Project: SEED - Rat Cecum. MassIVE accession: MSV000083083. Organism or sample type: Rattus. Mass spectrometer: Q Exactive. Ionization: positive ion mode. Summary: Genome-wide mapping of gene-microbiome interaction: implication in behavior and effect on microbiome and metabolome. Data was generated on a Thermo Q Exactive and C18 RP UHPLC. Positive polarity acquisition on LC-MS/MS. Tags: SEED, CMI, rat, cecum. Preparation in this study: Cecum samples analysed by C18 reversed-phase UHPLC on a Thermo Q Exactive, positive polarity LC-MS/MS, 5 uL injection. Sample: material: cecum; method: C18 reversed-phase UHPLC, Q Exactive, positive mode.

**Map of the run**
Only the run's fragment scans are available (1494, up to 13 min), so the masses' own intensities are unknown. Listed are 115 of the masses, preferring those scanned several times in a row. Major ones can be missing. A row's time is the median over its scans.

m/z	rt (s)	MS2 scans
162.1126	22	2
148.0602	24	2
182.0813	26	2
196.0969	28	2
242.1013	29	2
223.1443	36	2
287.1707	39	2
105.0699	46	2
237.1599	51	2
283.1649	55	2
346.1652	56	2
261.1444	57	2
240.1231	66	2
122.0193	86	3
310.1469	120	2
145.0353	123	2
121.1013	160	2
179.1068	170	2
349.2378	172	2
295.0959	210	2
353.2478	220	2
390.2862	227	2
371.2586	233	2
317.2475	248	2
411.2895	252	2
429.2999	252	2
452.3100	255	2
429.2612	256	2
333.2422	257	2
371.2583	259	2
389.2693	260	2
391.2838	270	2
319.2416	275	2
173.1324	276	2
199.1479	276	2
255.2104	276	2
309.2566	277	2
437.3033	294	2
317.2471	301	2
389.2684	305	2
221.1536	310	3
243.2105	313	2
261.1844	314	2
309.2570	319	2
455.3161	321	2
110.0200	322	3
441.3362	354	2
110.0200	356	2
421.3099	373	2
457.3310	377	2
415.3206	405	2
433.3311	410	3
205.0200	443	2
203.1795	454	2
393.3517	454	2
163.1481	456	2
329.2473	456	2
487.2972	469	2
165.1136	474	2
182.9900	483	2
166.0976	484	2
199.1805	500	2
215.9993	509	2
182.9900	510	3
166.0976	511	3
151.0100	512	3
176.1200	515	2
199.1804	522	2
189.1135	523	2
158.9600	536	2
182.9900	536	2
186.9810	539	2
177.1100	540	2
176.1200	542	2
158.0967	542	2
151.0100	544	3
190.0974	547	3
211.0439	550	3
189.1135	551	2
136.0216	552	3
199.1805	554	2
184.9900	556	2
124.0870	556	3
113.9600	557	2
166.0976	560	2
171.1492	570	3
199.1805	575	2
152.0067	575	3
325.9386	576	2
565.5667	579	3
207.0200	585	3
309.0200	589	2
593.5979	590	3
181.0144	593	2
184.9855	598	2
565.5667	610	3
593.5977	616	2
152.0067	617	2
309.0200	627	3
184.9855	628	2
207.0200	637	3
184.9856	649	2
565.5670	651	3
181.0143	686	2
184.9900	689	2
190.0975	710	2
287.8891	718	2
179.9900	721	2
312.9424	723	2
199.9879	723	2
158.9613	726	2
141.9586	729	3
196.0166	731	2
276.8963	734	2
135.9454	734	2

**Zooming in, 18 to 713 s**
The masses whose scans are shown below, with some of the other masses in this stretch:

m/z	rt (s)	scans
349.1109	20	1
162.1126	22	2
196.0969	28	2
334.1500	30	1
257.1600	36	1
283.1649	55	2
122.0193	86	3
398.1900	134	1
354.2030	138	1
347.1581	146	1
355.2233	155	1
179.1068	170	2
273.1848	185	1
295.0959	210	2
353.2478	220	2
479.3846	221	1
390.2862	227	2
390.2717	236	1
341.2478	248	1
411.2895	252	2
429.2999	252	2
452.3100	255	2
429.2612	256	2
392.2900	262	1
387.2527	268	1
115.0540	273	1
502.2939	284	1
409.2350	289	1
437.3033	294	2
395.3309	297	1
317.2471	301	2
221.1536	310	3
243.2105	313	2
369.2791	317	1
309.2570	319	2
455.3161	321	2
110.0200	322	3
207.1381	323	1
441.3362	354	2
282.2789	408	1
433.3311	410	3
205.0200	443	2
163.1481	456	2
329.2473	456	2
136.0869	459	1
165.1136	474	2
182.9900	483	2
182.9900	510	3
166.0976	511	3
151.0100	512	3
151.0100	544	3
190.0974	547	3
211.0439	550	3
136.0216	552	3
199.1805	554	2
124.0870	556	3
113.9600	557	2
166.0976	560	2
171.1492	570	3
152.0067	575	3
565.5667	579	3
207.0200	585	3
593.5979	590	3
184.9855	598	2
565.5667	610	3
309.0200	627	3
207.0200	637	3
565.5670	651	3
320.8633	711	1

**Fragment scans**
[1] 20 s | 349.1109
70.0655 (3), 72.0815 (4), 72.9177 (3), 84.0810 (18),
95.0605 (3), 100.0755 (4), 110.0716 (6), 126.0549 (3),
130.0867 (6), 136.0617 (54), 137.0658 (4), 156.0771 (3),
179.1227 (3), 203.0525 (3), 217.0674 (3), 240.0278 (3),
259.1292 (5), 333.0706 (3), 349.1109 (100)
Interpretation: Fragments with one fitting formula: 156.0771 C6H10N3O2+, 136.0617 C5H6N5+, 130.0867 C6H12NO2+, 126.0549 C6H8NO2+, 110.0716 C5H8N3+, 100.0755 C5H10NO+, 95.0605 C5H7N2+, 84.0810 C5H10N+, 70.0655 C4H8N+.

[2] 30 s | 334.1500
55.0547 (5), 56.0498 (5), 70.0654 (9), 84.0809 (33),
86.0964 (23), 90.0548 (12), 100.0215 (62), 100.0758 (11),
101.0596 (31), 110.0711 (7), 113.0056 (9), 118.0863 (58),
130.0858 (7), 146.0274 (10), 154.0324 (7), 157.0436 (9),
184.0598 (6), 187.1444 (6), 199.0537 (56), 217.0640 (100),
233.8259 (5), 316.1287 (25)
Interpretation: Fragments with one fitting formula: 118.0863 C5H12NO2+, 110.0711 C5H8N3+, 101.0596 C5H9O2+, 100.0758 C5H10NO+, 90.0548 C3H8NO2+, 86.0964 C5H12N+, 84.0809 C5H10N+, 70.0654 C4H8N+, 55.0547 C4H7+.

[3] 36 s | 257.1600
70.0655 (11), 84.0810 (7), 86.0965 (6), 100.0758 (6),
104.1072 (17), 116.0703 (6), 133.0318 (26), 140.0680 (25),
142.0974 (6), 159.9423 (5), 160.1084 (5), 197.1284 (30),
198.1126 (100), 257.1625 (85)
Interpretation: Fragments with one fitting formula: 160.1084 C6H14N3O2+, 142.0974 C6H12N3O+, 116.0703 C5H10NO2+, 104.1072 C5H14NO+, 100.0758 C5H10NO+, 86.0965 C5H12N+, 84.0810 C5H10N+, 70.0655 C4H8N+. Formula candidates: C11H21N4O3+, score 0.15.

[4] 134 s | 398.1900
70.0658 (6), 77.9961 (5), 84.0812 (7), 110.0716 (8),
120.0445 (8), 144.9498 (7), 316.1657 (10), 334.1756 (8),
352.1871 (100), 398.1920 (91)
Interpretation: Fragments with one fitting formula: 110.0716 C5H8N3+, 84.0812 C5H10N+.

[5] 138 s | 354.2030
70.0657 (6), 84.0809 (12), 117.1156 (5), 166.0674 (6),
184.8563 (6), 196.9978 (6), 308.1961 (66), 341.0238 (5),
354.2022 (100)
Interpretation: Fragments with one fitting formula: 84.0809 C5H10N+, 70.0657 C4H8N+. Formula candidates: C17H28N3O5+, score 0.23.

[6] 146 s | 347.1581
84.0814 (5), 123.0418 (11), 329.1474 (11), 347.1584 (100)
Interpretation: Tentative composition C16H24N2NaO5+. This ion alone may not settle the call. Confidence 0.82.
Peak assignments: 84.0814 C5H10N+; 123.0418 C5H8NaO2+; 329.1474 C16H22N2NaO4+ (H2O lost); 347.1584 C16H24N2NaO5+ precursor

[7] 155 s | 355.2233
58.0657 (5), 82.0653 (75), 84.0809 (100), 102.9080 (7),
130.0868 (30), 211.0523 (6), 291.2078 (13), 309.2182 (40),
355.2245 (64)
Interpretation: Precursor loses CH2O2 to 309.2182, CH2O2 + H2O to 291.2078. Formula candidates: C18H31N2O5+, score 0.79. The first would be C18H30N2O5 as [M+H]+. Under C18H31N2O5+: assigned product ions: 309.2182 C17H29N2O3+, 291.2078 C17H27N2O2+, 130.0868 C6H12NO2+, 84.0809 C5H10N+, 82.0653 C5H8N+, 58.0657 C3H8N+.

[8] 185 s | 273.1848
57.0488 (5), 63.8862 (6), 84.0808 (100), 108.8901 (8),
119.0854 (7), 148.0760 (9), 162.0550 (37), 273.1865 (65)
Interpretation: Fragments with one fitting formula: 119.0854 C9H11+, 84.0808 C5H10N+.

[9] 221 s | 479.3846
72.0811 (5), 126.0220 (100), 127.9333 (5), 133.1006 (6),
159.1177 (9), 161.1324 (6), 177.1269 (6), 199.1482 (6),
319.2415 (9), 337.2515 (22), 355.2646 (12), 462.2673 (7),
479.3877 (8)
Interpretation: Likely formula C28H50N2O4 ([M+H]+, ion C28H51N2O4+). Confidence 0.71.
Peak assignments: 72.0811 C4H10N+; 133.1006 C10H13+; 159.1177 C12H15+; 161.1324 C12H17+; 177.1269 C12H17O+; 199.1482 C15H19+; 479.3877 C28H51N2O4+ precursor
Chance of each structure: CC(CCC(=O)NCCCCN)C1CCC2C3C(O)C(O)C4CC(O)CCC4(C)C3CCC12C as [M+H]+ (in silico): 0.11; CC(CCC(=O)NCC1CC1)C1CCC2C3C(O)CC4CC(O)CCC4(C)C3CC(O)C12C as [M+NH4]+: 0.09; Putrescine-CA, CC(CCC(=O)NCCCCN)C1CCC2C3C(O)CC4CC(O)CCC4(C)C3CC(O)C12C as [M+H]+: 0.09; not listed: 0.71

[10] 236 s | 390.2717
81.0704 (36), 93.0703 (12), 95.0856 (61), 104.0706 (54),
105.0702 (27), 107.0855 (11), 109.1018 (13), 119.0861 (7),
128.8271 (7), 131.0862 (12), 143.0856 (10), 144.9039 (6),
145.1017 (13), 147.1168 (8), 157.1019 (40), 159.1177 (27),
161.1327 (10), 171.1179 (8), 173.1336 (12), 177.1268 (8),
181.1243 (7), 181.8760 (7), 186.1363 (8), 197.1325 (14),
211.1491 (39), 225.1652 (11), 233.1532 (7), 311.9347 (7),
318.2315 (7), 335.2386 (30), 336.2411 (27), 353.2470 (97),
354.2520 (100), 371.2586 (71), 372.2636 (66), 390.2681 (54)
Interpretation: The ion is C24H37O4+. Confidence 0.95. Likely class: Steroids and steroid derivatives. The selected precursor is its M+1 isotope peak.

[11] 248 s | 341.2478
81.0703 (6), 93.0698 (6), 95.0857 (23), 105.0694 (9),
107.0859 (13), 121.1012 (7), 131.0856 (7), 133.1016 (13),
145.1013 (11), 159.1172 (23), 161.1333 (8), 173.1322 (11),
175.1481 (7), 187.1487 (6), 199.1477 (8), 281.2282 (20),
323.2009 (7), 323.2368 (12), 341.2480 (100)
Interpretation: The ion is C23H33O2+. Confidence 0.93. Likely class: Steroids and steroid derivatives. This scan alone may not settle the call.
Peak assignments: 81.0703 C6H9+; 93.0698 C7H9+; 95.0857 C7H11+; 105.0694 C8H9+; 107.0859 C8H11+; 121.1012 C9H13+; 131.0856 C10H11+; 133.1016 C10H13+; 145.1013 C11H13+; 159.1172 C12H15+; 161.1333 C12H17+; 173.1322 C13H17+; 175.1481 C13H19+; 187.1487 C14H19+; 199.1477 C15H19+; 323.2368 C23H31O+ (H2O lost); 341.2480 C23H33O2+ precursor
Chance of each structure: C=CC1=CCC2C3CC=C4CC(OC(C)=O)CCC4(C)C3CCC12C as [M+H]+: 0.17; Pregnenolone acetate, CC(=O)OC1CCC2(C)C(=CCC3C2CCC2(C)C(C(C)=O)CCC32)C1 as [M+H-H2O]+: 0.12; CC(CC(=O)O)C1CCC2C3CC(O)C4CC(=O)CCC4(C)C3CCC12C as [M+H-2H2O]+: 0.10; Nor-3k, 7a-COOH, CC(CC(=O)O)C1CCC2C3C(O)CC4CC(=O)CCC4(C)C3CCC12C as [M+H-2H2O]+: 0.07; not listed: 0.54

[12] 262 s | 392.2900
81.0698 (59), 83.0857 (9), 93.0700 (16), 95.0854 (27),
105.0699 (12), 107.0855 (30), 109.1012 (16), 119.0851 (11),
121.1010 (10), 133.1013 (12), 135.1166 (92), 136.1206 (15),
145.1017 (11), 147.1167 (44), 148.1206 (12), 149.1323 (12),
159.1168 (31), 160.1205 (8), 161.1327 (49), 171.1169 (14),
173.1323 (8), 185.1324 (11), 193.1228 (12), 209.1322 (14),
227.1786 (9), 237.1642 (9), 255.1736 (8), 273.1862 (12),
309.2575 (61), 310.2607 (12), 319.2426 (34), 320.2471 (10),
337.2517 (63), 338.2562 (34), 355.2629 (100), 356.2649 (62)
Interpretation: Fragments with one fitting formula: 173.1323 C13H17+, 171.1169 C13H15+, 161.1327 C12H17+, 159.1168 C12H15+, 149.1323 C11H17+, 147.1167 C11H15+, 145.1017 C11H13+, 135.1166 C10H15+, 133.1013 C10H13+, 121.1010 C9H13+, 119.0851 C9H11+, 109.1012 C8H13+, 107.0855 C8H11+, 105.0699 C8H9+, 95.0854 C7H11+, 93.0700 C7H9+, 83.0857 C6H11+, 81.0698 C6H9+. Formula candidates: C22H38N3O3+, score 0.19.

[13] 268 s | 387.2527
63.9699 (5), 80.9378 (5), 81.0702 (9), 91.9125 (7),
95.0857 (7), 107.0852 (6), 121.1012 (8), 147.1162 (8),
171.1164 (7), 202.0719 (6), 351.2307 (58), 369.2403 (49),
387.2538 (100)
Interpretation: Likely formula C24H34O4 ([M+H]+, ion C24H35O4+). Confidence 0.81. Likely class: Steroids and steroid derivatives.
Peak assignments: 81.0702 C6H9+; 95.0857 C7H11+; 107.0852 C8H11+; 121.1012 C9H13+; 147.1162 C11H15+; 171.1164 C13H15+; 351.2307 C24H31O2+ (2 H2O lost); 387.2538 C24H35O4+ precursor
Chance of each structure: Bufalin, CC12CCC(O)CC1CCC1C2CCC2(C)C(c3ccc(=O)oc3)CCC12O as [M+H]+: 0.15; 2beta,3beta-Dihydroxy-6-oxo-5alpha-chol-7-en-24-oic acid, CC(CCC(=O)O)C1CCC2C3=CC(=O)C4CC(O)C(O)CC4(C)C3CCC21C as [M+H-H2O]+: 0.04; 3alpha,12alpha-Dihydroxy-6-oxo-5beta-chol-7-en-24-oic Acid, CC(CCC(=O)O)C1CCC2C3=CC(=O)C4CC(O)CCC4(C)C3CC(O)C21C as [M+H-H2O]+: 0.03; not listed: 0.78

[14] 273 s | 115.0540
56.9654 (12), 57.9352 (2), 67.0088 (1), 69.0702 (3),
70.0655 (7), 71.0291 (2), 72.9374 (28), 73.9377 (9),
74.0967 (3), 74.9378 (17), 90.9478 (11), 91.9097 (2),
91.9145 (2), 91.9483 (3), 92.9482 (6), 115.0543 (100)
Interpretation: Not annotated.

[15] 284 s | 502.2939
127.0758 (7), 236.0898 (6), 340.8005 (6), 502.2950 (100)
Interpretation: Likely formula C27H45NO4S ([M+Na]+, ion C27H45NNaO4S+). This ion alone may not settle the call. Confidence 0.83.
Peak assignments: 127.0758 C7H11O2+; 236.0898 C10H15NNaO4+; 502.2950 C27H45NNaO4S+ precursor

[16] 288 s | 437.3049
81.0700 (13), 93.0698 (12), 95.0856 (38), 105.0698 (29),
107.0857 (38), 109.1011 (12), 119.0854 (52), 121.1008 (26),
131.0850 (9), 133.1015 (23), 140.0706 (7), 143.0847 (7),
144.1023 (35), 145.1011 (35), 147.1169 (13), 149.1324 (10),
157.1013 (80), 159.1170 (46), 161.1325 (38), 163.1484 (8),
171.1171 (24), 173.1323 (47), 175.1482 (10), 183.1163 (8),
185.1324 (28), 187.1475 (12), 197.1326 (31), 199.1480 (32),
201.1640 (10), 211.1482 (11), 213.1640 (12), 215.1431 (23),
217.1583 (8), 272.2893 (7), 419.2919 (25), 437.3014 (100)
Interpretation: Fragments with one fitting formula: 173.1323 C13H17+, 171.1171 C13H15+, 163.1484 C12H19+, 161.1325 C12H17+, 159.1170 C12H15+, 157.1013 C12H13+, 149.1324 C11H17+, 147.1169 C11H15+, 145.1011 C11H13+, 144.1023 C7H14NO2+, 140.0706 C7H10NO2+, 133.1015 C10H13+, 121.1008 C9H13+, 119.0854 C9H11+, 109.1011 C8H13+, 107.0857 C8H11+, 105.0698 C8H9+, 95.0856 C7H11+, 93.0698 C7H9+, 81.0700 C6H9+.

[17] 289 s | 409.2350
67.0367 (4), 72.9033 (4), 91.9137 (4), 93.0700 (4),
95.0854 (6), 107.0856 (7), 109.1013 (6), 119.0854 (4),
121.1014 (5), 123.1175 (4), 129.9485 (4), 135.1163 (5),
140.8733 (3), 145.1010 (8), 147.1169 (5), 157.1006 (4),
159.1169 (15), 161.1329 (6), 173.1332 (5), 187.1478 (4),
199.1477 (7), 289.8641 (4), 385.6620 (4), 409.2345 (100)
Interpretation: [M+Na]+ of C24H34O4; best candidate, uncertain: Bufalin, CC12CCC(O)CC1CCC1C2CCC2(C)C(c3ccc(=O)oc3)CCC12O. Confidence 0.55.
Peak assignments: 93.0700 C7H9+; 95.0854 C7H11+; 107.0856 C8H11+; 109.1013 C8H13+; 119.0854 C9H11+; 121.1014 C9H13+; 123.1175 C9H15+; 135.1163 C10H15+; 145.1010 C11H13+; 147.1169 C11H15+; 157.1006 C12H13+; 159.1169 C12H15+; 161.1329 C12H17+; 173.1332 C13H17+; 187.1478 C14H19+; 199.1477 C15H19+; 409.2345 C24H34NaO4+ precursor
Chance of each structure for C24H34O4 [M+Na]+: Bufalin, CC12CCC(O)CC1CCC1C2CCC2(C)C(c3ccc(=O)oc3)CCC12O: 0.55; not listed: 0.45

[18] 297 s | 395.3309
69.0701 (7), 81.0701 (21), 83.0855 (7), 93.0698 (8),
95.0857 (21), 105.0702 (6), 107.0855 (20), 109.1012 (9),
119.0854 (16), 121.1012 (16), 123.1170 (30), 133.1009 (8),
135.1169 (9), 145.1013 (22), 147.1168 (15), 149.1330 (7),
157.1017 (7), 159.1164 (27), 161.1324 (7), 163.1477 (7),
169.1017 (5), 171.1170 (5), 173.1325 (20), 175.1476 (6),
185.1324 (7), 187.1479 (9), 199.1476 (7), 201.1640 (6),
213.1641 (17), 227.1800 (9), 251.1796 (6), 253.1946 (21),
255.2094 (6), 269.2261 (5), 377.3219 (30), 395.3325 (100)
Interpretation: The ion is C28H43O+. Confidence 1.00. Likely class: Steroids and steroid derivatives.
Peak assignments: 69.0701 C5H9+; 81.0701 C6H9+; 83.0855 C6H11+; 93.0698 C7H9+; 95.0857 C7H11+; 105.0702 C8H9+; 107.0855 C8H11+; 109.1012 C8H13+; 119.0854 C9H11+; 121.1012 C9H13+; 123.1170 C9H15+; 133.1009 C10H13+; 135.1169 C10H15+; 145.1013 C11H13+; 147.1168 C11H15+; 149.1330 C11H17+; 157.1017 C12H13+; 159.1164 C12H15+; 161.1324 C12H17+; 163.1477 C12H19+; 169.1017 C13H13+; 171.1170 C13H15+; 173.1325 C13H17+; 175.1476 C13H19+; 185.1324 C14H17+; 187.1479 C14H19+; 199.1476 C15H19+; 201.1640 C15H21+; 213.1641 C16H21+; 227.1800 C17H23+; 251.1796 C19H23+; 253.1946 C19H25+; 269.2261 C20H29+; 395.3325 C28H43O+ precursor

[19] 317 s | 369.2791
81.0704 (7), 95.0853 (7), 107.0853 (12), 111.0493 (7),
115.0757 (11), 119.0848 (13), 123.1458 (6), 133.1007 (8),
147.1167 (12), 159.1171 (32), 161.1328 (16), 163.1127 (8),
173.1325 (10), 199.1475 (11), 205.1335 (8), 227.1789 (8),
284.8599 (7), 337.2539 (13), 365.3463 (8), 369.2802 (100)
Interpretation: Likely formula C25H40O4 ([M+H-2H2O]+, ion C25H37O2+). Confidence 0.77. Likely class: Steroids and steroid derivatives.
Peak assignments: 81.0704 C6H9+; 95.0853 C7H11+; 107.0853 C8H11+; 115.0757 C6H11O2+; 119.0848 C9H11+; 133.1007 C10H13+; 147.1167 C11H15+; 159.1171 C12H15+; 161.1328 C12H17+; 163.1127 C11H15O+; 173.1325 C13H17+; 199.1475 C15H19+; 227.1789 C17H23+; 337.2539 C24H33O+ (CH4O lost); 369.2802 C25H37O2+ precursor
Chance of each structure for C25H40O4 [M+H-2H2O]+: COC(=O)CCC(C)C1CCC2C3C(O)CC4C=C(O)CCC4(C)C3CCC12C: 0.13; COC(=O)CCC(C)C1CCC2C3CC(=O)C4CC(O)CCC4(C)C3CCC12C: 0.12; not listed: 0.75

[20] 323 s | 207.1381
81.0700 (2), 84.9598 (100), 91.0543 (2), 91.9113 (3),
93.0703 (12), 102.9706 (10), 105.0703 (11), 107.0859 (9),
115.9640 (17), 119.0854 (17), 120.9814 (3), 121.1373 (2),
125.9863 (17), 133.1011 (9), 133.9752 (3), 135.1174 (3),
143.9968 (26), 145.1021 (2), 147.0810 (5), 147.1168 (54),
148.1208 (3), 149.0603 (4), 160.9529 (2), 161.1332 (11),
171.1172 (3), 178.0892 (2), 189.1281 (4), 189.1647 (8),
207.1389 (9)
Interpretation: The ion is C13H19O2+. Much of the strong signal is not assigned to this ion.

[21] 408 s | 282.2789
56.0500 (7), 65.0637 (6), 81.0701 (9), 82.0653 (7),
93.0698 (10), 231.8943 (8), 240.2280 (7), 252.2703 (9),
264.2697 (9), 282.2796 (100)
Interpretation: The ion is C18H36NO+.

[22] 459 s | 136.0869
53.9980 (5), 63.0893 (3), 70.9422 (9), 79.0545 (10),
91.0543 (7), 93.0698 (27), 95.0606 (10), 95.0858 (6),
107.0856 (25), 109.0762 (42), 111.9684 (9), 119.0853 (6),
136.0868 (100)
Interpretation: The ion is C7H10N3+.

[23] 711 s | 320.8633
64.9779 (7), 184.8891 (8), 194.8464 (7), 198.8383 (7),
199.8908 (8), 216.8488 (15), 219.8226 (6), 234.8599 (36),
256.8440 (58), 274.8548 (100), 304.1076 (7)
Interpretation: Reads as inorganic or metal-containing ion. Confidence 0.80.

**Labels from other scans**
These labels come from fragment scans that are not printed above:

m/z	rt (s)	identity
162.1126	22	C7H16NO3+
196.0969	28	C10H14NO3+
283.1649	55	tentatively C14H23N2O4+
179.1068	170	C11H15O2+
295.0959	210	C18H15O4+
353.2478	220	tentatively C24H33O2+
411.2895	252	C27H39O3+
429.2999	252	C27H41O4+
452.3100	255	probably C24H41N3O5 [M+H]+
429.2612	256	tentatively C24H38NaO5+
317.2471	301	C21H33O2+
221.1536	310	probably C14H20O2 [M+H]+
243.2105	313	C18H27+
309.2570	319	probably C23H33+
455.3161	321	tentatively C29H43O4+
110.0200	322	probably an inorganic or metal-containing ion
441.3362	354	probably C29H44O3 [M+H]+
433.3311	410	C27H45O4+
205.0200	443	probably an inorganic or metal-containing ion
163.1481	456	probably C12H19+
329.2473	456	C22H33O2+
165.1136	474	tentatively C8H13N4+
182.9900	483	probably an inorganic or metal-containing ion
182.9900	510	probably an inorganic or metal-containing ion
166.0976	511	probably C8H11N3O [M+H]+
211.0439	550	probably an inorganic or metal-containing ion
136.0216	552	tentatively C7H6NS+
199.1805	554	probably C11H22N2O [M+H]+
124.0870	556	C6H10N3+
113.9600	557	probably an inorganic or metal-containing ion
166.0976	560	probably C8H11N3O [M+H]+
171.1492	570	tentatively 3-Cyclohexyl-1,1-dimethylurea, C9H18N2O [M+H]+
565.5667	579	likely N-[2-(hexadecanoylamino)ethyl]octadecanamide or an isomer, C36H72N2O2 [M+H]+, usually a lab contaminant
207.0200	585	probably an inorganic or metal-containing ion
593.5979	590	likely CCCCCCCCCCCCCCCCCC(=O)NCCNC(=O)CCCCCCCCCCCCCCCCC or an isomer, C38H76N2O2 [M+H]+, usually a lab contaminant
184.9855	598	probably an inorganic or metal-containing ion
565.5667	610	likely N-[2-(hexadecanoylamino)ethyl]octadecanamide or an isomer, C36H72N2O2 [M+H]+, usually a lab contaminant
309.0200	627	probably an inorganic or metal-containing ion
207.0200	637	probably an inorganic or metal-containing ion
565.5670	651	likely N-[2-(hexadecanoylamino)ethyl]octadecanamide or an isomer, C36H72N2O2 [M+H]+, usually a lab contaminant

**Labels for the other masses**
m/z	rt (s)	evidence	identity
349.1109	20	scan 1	no label
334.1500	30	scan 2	no label
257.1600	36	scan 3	no label
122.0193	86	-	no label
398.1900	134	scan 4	no label
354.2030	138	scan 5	no label
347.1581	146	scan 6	tentatively C16H24N2NaO5+
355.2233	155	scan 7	no label
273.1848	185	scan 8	no label
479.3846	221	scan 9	probably C28H50N2O4 [M+H]+
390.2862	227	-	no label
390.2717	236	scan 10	perhaps an isotope peak of C24H37O4+
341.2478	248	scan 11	probably C23H33O2+
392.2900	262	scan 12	no label
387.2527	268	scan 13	probably C24H34O4 [M+H]+
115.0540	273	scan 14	no label
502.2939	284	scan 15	probably C27H45NO4S [M+Na]+
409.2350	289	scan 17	tentatively Bufalin, C24H34O4 [M+Na]+
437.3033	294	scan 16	no label
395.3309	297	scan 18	C28H43O+
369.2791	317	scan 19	probably C25H40O4 [M+H-2H2O]+
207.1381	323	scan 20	probably C13H19O2+ (the spectrum may be mixed)
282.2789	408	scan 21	probably C18H36NO+
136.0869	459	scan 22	probably C7H10N3+
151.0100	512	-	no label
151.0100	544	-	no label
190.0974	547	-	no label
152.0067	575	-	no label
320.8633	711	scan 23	probably an inorganic or metal-containing ion